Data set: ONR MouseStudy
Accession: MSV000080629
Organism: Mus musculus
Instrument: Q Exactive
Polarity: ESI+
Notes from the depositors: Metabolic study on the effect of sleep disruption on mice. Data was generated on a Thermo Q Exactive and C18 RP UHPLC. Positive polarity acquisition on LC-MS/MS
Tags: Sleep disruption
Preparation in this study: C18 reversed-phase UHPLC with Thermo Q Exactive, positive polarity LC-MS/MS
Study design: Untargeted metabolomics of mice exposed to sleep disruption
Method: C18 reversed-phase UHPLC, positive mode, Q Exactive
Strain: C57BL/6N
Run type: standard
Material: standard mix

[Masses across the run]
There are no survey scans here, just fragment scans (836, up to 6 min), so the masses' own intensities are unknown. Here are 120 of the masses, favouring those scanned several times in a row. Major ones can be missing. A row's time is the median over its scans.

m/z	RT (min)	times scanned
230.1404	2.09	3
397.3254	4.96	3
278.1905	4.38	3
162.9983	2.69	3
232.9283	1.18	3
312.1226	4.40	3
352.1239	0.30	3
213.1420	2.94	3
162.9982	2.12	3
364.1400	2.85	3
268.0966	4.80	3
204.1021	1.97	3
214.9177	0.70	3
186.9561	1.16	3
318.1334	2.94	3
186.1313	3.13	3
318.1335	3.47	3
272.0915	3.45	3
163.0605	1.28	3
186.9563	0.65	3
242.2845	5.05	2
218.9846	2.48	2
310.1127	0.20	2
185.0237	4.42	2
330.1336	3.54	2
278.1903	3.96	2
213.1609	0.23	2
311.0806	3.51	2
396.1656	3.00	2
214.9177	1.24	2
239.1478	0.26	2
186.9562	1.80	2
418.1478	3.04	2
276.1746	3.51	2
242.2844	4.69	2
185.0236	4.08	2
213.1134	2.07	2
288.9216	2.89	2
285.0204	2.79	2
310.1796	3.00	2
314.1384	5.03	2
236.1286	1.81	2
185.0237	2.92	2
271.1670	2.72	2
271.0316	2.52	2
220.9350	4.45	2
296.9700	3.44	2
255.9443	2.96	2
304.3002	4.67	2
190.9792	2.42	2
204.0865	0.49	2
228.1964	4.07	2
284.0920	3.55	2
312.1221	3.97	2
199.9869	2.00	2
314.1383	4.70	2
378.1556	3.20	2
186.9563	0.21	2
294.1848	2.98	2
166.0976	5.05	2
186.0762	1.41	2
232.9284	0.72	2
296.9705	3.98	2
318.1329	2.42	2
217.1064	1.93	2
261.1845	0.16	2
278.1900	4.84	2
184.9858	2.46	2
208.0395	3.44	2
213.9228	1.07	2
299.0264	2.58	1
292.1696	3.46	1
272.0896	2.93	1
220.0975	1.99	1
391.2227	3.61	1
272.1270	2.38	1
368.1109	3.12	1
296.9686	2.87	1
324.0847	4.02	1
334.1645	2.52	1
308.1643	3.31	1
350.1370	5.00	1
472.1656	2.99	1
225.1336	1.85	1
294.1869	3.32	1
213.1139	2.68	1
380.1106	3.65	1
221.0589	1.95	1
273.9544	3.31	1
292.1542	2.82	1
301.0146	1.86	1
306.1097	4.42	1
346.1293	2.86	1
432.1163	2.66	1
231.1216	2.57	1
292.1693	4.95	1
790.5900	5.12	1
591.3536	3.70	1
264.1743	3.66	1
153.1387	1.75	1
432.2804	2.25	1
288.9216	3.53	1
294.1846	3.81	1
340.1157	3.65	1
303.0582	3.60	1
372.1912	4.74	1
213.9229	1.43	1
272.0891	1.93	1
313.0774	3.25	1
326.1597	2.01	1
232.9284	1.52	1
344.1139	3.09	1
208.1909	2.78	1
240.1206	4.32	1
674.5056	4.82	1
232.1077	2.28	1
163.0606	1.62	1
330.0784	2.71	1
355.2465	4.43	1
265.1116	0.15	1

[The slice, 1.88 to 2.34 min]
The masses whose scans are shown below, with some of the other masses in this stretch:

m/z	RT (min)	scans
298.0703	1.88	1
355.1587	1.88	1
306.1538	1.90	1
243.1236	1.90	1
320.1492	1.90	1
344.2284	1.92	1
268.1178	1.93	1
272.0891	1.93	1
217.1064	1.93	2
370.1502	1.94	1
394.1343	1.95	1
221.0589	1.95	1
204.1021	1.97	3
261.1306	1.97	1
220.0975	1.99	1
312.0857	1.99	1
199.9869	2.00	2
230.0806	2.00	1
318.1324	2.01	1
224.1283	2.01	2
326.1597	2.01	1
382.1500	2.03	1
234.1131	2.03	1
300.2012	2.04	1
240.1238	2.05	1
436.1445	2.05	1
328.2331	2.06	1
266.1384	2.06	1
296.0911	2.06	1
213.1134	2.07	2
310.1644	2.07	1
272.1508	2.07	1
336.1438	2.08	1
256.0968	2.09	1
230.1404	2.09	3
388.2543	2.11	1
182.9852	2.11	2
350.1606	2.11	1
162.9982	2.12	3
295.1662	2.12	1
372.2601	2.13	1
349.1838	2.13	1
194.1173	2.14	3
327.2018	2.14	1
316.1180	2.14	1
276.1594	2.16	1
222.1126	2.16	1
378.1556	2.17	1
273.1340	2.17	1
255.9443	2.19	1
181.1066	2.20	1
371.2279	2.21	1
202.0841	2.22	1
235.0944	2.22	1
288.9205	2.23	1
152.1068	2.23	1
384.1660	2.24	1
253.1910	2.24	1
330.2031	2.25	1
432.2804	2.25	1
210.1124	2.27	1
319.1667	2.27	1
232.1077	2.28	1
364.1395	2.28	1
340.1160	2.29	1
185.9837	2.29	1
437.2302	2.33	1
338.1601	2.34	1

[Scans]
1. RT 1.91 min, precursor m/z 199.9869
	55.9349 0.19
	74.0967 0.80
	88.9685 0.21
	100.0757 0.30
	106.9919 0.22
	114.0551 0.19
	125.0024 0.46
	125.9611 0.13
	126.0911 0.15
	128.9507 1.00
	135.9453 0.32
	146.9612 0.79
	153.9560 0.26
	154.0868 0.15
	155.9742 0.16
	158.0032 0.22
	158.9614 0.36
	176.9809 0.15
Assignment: Reads as inorganic or metal-containing ion.

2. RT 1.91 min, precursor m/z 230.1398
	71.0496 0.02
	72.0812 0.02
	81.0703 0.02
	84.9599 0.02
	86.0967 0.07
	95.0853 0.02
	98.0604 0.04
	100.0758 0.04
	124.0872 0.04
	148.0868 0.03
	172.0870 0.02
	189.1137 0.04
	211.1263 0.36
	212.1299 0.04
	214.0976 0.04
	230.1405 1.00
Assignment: Ion formula C12H16N5+; adduct and structure open. A better scan would help confirm this.

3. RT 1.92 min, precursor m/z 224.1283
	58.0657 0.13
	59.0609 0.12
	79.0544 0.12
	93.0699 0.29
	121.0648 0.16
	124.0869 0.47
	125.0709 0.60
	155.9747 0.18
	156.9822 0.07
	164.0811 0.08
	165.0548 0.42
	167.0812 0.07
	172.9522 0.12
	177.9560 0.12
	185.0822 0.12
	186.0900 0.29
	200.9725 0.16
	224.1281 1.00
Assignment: Neutral losses: C3H9N to 165.0548. Assigned ions: 165.0548 C9H9O3+, 121.0648 C8H9O+, 93.0699 C7H9+, 58.0657 C3H8N+. Best ion formula, uncertain: C12H18NO3+.

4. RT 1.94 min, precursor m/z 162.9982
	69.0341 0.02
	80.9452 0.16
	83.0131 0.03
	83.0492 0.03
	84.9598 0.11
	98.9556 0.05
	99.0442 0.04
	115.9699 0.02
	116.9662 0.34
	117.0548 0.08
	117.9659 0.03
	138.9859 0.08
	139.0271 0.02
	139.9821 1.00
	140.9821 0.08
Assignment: Reads as inorganic or metal-containing ion.

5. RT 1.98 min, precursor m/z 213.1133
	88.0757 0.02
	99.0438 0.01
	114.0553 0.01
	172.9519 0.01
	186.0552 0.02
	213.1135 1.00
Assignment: Best ion formula, uncertain: C11H17O4+. A better scan would help confirm this.

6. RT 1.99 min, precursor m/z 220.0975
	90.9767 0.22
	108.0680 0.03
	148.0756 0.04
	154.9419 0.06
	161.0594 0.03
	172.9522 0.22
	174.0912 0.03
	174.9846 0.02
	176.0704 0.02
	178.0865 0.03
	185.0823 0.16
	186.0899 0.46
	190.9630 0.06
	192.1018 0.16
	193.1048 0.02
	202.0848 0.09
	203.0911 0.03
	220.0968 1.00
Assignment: Neutral losses: CO to 192.1018. Best ion formula, uncertain: C12H14NO3+. This spectrum alone may not be enough to confirm it.

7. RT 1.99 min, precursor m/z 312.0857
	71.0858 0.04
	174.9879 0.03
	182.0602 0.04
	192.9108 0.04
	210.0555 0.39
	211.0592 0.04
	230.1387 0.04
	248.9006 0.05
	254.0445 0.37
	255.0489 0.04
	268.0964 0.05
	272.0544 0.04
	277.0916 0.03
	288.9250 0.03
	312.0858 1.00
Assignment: Neutral losses: CO2 to 268.0964. Formula candidates: C17H14NO5+, score 0.72. Top candidate: [M+H]+ of C17H13NO5. If C17H14NO5+: fragment formulas: 254.0445 C14H8NO4+, 210.0555 C13H8NO2+. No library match.

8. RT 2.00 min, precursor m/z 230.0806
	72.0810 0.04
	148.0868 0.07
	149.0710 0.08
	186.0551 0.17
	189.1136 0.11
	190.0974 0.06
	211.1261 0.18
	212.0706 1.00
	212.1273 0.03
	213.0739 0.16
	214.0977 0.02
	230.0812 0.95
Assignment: Neutral losses: H2O to 212.0706. Fragment formulas: 212.0706 C13H10NO2+, 186.0551 C11H8NO2+. C13H12NO3+; most likely C13H11NO3 as [M+H]+. No structure assigned.

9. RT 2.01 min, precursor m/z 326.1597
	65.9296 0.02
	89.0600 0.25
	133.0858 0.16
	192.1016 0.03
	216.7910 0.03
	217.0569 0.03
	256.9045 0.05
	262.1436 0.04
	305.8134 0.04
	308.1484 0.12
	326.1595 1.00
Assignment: Fragment formulas: 308.1484 C16H22NO5+, 262.1436 C15H20NO3+, 192.1016 C11H14NO2+, 133.0858 C6H13O3+, 89.0600 C4H9O2+. C16H24NO6+; most likely C16H23NO6 as [M+H]+. No structure assigned.

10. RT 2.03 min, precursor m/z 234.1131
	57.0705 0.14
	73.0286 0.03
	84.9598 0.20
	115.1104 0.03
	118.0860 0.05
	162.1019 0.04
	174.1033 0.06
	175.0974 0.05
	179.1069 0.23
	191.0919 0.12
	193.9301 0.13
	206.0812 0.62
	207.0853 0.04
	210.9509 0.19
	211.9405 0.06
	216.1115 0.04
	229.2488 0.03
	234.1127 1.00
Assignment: Neutral losses: C2H4 to 206.0812. Ion formula C13H16NO3+; adduct and structure open. A better scan would help confirm this.

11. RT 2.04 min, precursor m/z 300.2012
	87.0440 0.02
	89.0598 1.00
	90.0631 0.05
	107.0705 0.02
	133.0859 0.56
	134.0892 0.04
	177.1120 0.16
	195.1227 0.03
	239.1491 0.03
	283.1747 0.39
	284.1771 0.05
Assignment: Fragment formulas: 133.0859 C6H13O3+, 89.0598 C4H9O2+. C12H26O7, seen as [M+NH4]+; assigned to Hexaethylene glycol, OCCOCCOCCOCCOCCOCCO. Class: Organooxygen compounds.
Possible structures for C12H26O7 [M+NH4]+ (probability): Hexaethylene glycol, OCCOCCOCCOCCOCCOCCO, p=0.94 | not listed, p=0.06

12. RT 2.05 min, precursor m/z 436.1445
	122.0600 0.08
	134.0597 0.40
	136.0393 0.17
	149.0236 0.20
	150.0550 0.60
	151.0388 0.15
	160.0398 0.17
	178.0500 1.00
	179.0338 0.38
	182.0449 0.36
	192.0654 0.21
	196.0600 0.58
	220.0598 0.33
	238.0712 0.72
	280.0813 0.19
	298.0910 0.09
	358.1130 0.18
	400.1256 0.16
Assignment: Peaks explained: 238.0712 C11H12NO5+, 196.0600 C9H10NO4+, 178.0500 C9H8NO3+, 150.0550 C8H8NO2+. C17H26NO12+; most likely C17H25NO12 as [M+H]+. No structure assigned.
Possible structures for C17H25NO12 [M+H]+ (probability): CC(=O)NC1C(O)CC(O)(C(=O)O)OC1C(OC(C)=O)C(COC(C)=O)OC(C)=O, p=0.46 | CC(=O)NC1C(OC(C)=O)CC(O)(C(=O)O)OC1C(OC(C)=O)C(O)COC(C)=O, p=0.22 | CC(=O)NC1C(OC(C)=O)CC(O)(C(=O)O)OC1C(O)C(COC(C)=O)OC(C)=O, p=0.06 | not listed, p=0.26

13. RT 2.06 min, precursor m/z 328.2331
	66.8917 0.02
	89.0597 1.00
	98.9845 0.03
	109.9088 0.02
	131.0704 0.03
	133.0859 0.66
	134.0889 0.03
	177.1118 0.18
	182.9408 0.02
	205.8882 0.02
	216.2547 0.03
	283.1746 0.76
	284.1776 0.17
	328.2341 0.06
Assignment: Neutral losses: C2H7N to 283.1746. Assigned ions: 283.1746 C12H27O7+, 133.0859 C6H13O3+, 89.0597 C4H9O2+. Tentatively CCOCCOCCOCCOCCOCCOCCO (C14H30O7, [M+NH4]+). Class: Organooxygen compounds.
Possible structures for C14H30O7 [M+NH4]+ (probability): CCOCCOCCOCCOCCOCCOCCO, p=0.62 | not listed, p=0.38

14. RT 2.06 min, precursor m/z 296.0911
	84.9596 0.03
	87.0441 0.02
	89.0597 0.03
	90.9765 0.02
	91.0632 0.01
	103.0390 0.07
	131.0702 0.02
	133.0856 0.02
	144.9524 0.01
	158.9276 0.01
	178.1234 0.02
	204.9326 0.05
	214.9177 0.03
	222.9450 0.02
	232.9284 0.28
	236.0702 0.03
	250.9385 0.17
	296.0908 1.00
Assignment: Reads as inorganic or metal-containing ion.

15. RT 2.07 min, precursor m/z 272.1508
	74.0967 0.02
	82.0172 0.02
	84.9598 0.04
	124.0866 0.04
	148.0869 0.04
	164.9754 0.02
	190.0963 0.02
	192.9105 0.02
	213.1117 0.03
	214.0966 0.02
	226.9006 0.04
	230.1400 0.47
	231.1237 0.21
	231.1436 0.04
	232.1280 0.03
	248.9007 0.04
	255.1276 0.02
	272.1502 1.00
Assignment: Neutral losses: C2H2O to 230.1400. Formula candidates: C14H18N5O+, score 0.72; C13H22NO5+, score 0.13. Top candidate: [M+H]+ of C14H17N5O. If C14H18N5O+: fragments: 231.1237 C12H15N4O+, 230.1400 C12H16N5+. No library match.

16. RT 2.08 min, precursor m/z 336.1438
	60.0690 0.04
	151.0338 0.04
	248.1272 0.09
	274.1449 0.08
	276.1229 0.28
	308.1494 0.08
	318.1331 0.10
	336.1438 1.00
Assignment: Fragment formulas: 318.1331 C17H20NO5+, 276.1229 C15H18NO4+, 248.1272 C14H18NO3+. C17H22NO6+; most likely C17H21NO6 as [M+H]+. No structure assigned.
Possible structures for C17H21NO6 [M+H]+ (probability): CC(=O)OC1C2OC2C2=CC(=O)C3(CC2(C)C1C)OC3(C)C(N)=O, p=0.07 | CCCCC1(O)C(=O)OCc2c1cc1n(c2=O)CCC12OCCO2, p=0.07 | CCC1C2C(OC13C=C(C)C(=O)O3)C1CCN3C(=O)C(O)CC23O1, p=0.04 | CCC1(O)CC(=O)OCc2c1cc1n(c2=O)CCCC12OCCO2 (in silico), p=0.03 | not listed, p=0.79

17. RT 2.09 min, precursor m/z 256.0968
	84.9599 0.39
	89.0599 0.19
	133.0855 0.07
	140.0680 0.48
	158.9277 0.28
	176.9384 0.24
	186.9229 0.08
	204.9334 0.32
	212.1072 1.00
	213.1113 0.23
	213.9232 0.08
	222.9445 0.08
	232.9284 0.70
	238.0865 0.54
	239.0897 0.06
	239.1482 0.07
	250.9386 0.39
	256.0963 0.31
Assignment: Neutral losses: H2O to 238.0865, CO2 to 212.1072. By mass alone: 89.0599 C4H9O2+. No formula scored well. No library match.

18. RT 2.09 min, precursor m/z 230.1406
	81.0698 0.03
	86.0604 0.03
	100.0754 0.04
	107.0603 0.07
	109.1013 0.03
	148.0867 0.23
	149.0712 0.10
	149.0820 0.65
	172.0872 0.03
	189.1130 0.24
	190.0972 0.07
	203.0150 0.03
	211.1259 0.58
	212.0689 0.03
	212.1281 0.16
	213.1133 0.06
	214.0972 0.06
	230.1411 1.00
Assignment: Fragment formulas: 189.1130 C10H13N4+, 149.0820 C7H9N4+, 148.0867 C8H10N3+, 107.0603 C6H7N2+. Ion formula C12H16N5+; adduct and structure open. Class: Diazines.

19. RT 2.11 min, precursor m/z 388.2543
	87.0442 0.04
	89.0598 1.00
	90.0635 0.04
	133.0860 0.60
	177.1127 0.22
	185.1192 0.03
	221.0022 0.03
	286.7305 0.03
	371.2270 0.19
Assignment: Neutral losses: NH3 to 371.2270. Fragment formulas: 133.0860 C6H13O3+, 89.0598 C4H9O2+. [M+NH4]+ of C16H34O9, probably Octaethylene glycol, OCCOCCOCCOCCOCCOCCOCCOCCO. Class: Organooxygen compounds.
Possible structures for C16H34O9 [M+NH4]+ (probability): Octaethylene glycol, OCCOCCOCCOCCOCCOCCOCCOCCO, p=0.90 | not listed, p=0.10

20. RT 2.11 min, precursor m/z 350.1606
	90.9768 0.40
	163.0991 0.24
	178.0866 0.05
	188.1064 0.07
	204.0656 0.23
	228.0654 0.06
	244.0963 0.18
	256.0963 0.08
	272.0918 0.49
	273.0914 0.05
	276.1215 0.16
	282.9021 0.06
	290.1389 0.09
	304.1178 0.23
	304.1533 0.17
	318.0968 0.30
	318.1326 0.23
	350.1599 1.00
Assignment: Neutral losses: C2H6O to 304.1178, C2H4O2 to 290.1389, C6H10O5 to 188.1064. Assigned ions: 272.0918 C15H14NO4+, 204.0656 C11H10NO3+. C18H24NO6+; most likely C18H23NO6 as [M+H]+. No structure assigned.
Possible structures for C18H23NO6 [M+H]+ (probability): CCOC(=O)C1(C#N)C(c2ccccc2)C(OC)(OC)C1(OC)OC, p=0.14 | not listed, p=0.86

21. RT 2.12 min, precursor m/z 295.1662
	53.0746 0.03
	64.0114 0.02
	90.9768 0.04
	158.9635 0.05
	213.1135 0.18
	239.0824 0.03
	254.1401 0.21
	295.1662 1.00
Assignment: Fragments: 254.1401 C14H16N5+, 213.1135 C12H13N4+. Best ion formula, uncertain: C16H19N6+.

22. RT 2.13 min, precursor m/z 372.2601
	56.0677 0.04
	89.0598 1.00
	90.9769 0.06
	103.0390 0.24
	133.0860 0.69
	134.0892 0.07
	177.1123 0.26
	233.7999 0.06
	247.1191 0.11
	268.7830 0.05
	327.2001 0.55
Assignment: Peaks explained: 327.2001 C14H31O8+, 133.0860 C6H13O3+, 89.0598 C4H9O2+. C16H38NO8+; most likely C16H34O8 as [M+NH4]+. No structure assigned.

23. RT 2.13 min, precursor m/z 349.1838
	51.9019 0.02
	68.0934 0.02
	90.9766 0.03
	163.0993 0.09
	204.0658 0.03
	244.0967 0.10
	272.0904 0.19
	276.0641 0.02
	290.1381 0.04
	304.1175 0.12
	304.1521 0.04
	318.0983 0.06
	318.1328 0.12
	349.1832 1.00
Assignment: Ion formula C14H30NaO8+; adduct and structure open. Another ion of the same compound would help confirm this.

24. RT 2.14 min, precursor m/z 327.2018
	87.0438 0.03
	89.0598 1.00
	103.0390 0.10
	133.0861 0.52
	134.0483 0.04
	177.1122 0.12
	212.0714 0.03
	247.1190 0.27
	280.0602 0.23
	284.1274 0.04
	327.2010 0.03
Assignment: Peaks explained: 247.1190 C11H19O6+, 133.0861 C6H13O3+, 89.0598 C4H9O2+. C14H30O8, seen as [M+H]+; assigned to heptaethylene glycol, OCCOCCOCCOCCOCCOCCOCCO.
Possible structures for C14H30O8 [M+H]+ (probability): heptaethylene glycol, OCCOCCOCCOCCOCCOCCOCCO, p=0.95 | not listed, p=0.05

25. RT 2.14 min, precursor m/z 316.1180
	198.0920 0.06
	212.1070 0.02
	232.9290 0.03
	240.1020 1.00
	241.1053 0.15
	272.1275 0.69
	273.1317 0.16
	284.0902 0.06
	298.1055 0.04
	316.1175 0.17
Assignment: Fragments: 284.0902 C16H14NO4+, 272.1275 C16H18NO3+, 240.1020 C15H14NO2+, 198.0920 C13H12NO+. Best ion formula, uncertain: C17H18NO5+.

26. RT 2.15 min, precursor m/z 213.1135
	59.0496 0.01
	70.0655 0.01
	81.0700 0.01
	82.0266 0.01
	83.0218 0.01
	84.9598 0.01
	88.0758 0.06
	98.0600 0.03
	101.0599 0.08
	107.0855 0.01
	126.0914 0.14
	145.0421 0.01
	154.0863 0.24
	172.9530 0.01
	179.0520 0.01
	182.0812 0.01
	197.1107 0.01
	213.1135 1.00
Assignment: Best ion formula, uncertain: C11H17O4+. A better scan would help confirm this.

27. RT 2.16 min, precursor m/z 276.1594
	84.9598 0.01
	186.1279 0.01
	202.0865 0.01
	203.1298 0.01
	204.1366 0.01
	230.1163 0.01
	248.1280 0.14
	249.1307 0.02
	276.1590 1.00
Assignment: Neutral losses: C2H4 to 248.1280. Assigned product ions: 248.1280 C14H18NO3+, 230.1163 C14H16NO2+, 186.1279 C13H16N+. Best ion formula, uncertain: C16H22NO3+.

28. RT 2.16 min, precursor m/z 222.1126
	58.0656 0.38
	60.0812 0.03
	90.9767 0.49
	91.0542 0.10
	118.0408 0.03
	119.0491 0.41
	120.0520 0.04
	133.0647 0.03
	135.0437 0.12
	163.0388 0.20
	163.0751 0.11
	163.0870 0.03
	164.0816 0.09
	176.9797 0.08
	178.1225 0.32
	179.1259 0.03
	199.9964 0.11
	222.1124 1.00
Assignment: Neutral losses: CO2 to 178.1225, C3H9N to 163.0388. Assigned ions: 178.1225 C11H16NO+, 163.0388 C9H7O3+, 119.0491 C8H7O+, 58.0656 C3H8N+. Ion formula C12H16NO3+; adduct and structure open.
Possible structures for C12H16NO3 [M]+ (probability): C[N+](C)(C)CC(=O)c1ccc(C(=O)O)cc1 (in silico), p=0.09 | C[N+](C)(C)C(C(=O)O)C(=O)c1ccccc1 (in silico), p=0.07 | not listed, p=0.84

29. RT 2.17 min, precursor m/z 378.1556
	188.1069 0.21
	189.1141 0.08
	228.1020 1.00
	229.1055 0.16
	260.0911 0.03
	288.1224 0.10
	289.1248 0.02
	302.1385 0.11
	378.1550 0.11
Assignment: Formula candidates: C19H24NO7+, score 0.60. If C19H24NO7+: fragments: 302.1385 C17H20NO4+, 288.1224 C16H18NO4+, 228.1020 C14H14NO2+, 188.1069 C12H14NO+. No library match.

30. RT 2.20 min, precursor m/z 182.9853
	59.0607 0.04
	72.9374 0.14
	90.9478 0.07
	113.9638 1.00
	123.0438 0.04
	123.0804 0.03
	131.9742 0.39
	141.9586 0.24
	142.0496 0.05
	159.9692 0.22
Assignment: Reads as inorganic or metal-containing ion.

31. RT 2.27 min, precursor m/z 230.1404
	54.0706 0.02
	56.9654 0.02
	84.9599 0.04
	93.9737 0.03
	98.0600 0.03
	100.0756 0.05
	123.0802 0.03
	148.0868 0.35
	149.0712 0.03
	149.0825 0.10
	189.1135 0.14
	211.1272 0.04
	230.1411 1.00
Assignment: Best ion formula, uncertain: C12H16N5+. This spectrum alone may not be enough to confirm it.

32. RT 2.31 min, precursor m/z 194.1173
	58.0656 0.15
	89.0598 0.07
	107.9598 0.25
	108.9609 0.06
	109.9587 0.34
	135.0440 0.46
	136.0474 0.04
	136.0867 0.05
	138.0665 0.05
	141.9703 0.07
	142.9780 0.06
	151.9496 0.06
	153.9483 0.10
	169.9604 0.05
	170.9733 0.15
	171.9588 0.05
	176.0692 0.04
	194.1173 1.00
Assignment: Neutral losses: C3H9N to 135.0440. Fragments: 135.0440 C8H7O2+, 58.0656 C3H8N+. C11H16NO2+; most likely C11H15NO2 as [M+H]+. No structure assigned.

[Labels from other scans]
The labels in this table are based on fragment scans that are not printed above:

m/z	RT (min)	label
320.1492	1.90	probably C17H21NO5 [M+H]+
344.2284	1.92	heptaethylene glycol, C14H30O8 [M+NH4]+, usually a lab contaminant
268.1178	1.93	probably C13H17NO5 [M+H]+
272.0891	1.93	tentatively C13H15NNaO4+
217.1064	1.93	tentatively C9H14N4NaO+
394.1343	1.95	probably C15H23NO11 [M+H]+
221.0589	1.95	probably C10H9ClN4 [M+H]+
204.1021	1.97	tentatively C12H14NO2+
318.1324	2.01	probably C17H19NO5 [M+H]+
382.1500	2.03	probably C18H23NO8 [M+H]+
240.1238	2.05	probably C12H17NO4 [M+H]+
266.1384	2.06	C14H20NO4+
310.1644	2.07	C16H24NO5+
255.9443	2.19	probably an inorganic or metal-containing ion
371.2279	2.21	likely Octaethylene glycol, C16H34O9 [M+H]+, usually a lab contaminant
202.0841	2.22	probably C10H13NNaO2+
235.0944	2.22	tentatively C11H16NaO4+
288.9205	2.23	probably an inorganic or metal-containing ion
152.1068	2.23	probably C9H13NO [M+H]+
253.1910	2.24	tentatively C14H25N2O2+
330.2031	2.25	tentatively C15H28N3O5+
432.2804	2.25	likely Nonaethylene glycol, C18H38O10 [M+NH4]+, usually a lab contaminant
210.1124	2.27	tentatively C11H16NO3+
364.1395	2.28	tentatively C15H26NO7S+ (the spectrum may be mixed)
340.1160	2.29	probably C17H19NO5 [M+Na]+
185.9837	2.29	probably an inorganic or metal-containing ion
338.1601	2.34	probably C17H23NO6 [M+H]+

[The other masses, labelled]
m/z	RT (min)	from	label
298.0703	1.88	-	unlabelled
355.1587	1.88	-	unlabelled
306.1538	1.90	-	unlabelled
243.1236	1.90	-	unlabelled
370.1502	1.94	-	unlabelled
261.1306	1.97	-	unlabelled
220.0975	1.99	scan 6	tentatively C12H14NO3+
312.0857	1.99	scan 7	unlabelled
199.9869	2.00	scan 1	probably an inorganic or metal-containing ion
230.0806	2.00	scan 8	probably C13H11NO3 [M+H]+
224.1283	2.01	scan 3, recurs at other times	tentatively C12H18NO3+ (perhaps background, or a peak's tail)
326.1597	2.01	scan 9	probably C16H23NO6 [M+H]+
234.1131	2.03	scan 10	probably C13H16NO3+
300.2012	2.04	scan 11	Hexaethylene glycol, C12H26O7 [M+NH4]+, usually a lab contaminant
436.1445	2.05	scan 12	probably C17H25NO12 [M+H]+
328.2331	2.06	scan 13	tentatively CCOCCOCCOCCOCCOCCOCCO, C14H30O7 [M+NH4]+, usually a lab contaminant
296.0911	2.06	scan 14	probably an inorganic or metal-containing ion
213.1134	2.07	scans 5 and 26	tentatively C11H17O4+
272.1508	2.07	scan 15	unlabelled
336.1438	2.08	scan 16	probably C17H21NO6 [M+H]+
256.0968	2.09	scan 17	unlabelled
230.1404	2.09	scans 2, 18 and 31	probably C12H16N5+
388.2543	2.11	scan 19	likely Octaethylene glycol, C16H34O9 [M+NH4]+, usually a lab contaminant
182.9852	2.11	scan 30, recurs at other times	probably an inorganic or metal-containing ion (perhaps background, or a peak's tail)
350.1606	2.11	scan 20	probably C18H23NO6 [M+H]+
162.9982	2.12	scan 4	probably an inorganic or metal-containing ion
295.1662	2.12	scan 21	tentatively C16H19N6+
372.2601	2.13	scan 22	probably C16H34O8 [M+NH4]+
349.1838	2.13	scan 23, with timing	probably [M+Na]+ of the molecule that gives 327.2018 (heptaethylene glycol), usually a lab contaminant
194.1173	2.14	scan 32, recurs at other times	probably C11H15NO2 [M+H]+ (perhaps background, or a peak's tail)
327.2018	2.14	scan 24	heptaethylene glycol, C14H30O8 [M+H]+, usually a lab contaminant
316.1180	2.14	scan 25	tentatively C17H18NO5+
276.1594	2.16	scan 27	tentatively C16H22NO3+
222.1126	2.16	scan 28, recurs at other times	C12H16NO3+ (perhaps background, or a peak's tail)
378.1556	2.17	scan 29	unlabelled
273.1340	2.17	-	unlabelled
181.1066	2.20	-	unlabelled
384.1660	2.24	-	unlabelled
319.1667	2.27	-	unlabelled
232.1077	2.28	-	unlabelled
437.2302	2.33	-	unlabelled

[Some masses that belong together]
- At 2.14 min, 2 masses probably come from one molecule, heptaethylene glycol (C14H30O8), usually a lab contaminant: 327.2018 [M+H]+ and 349.1838 [M+Na]+.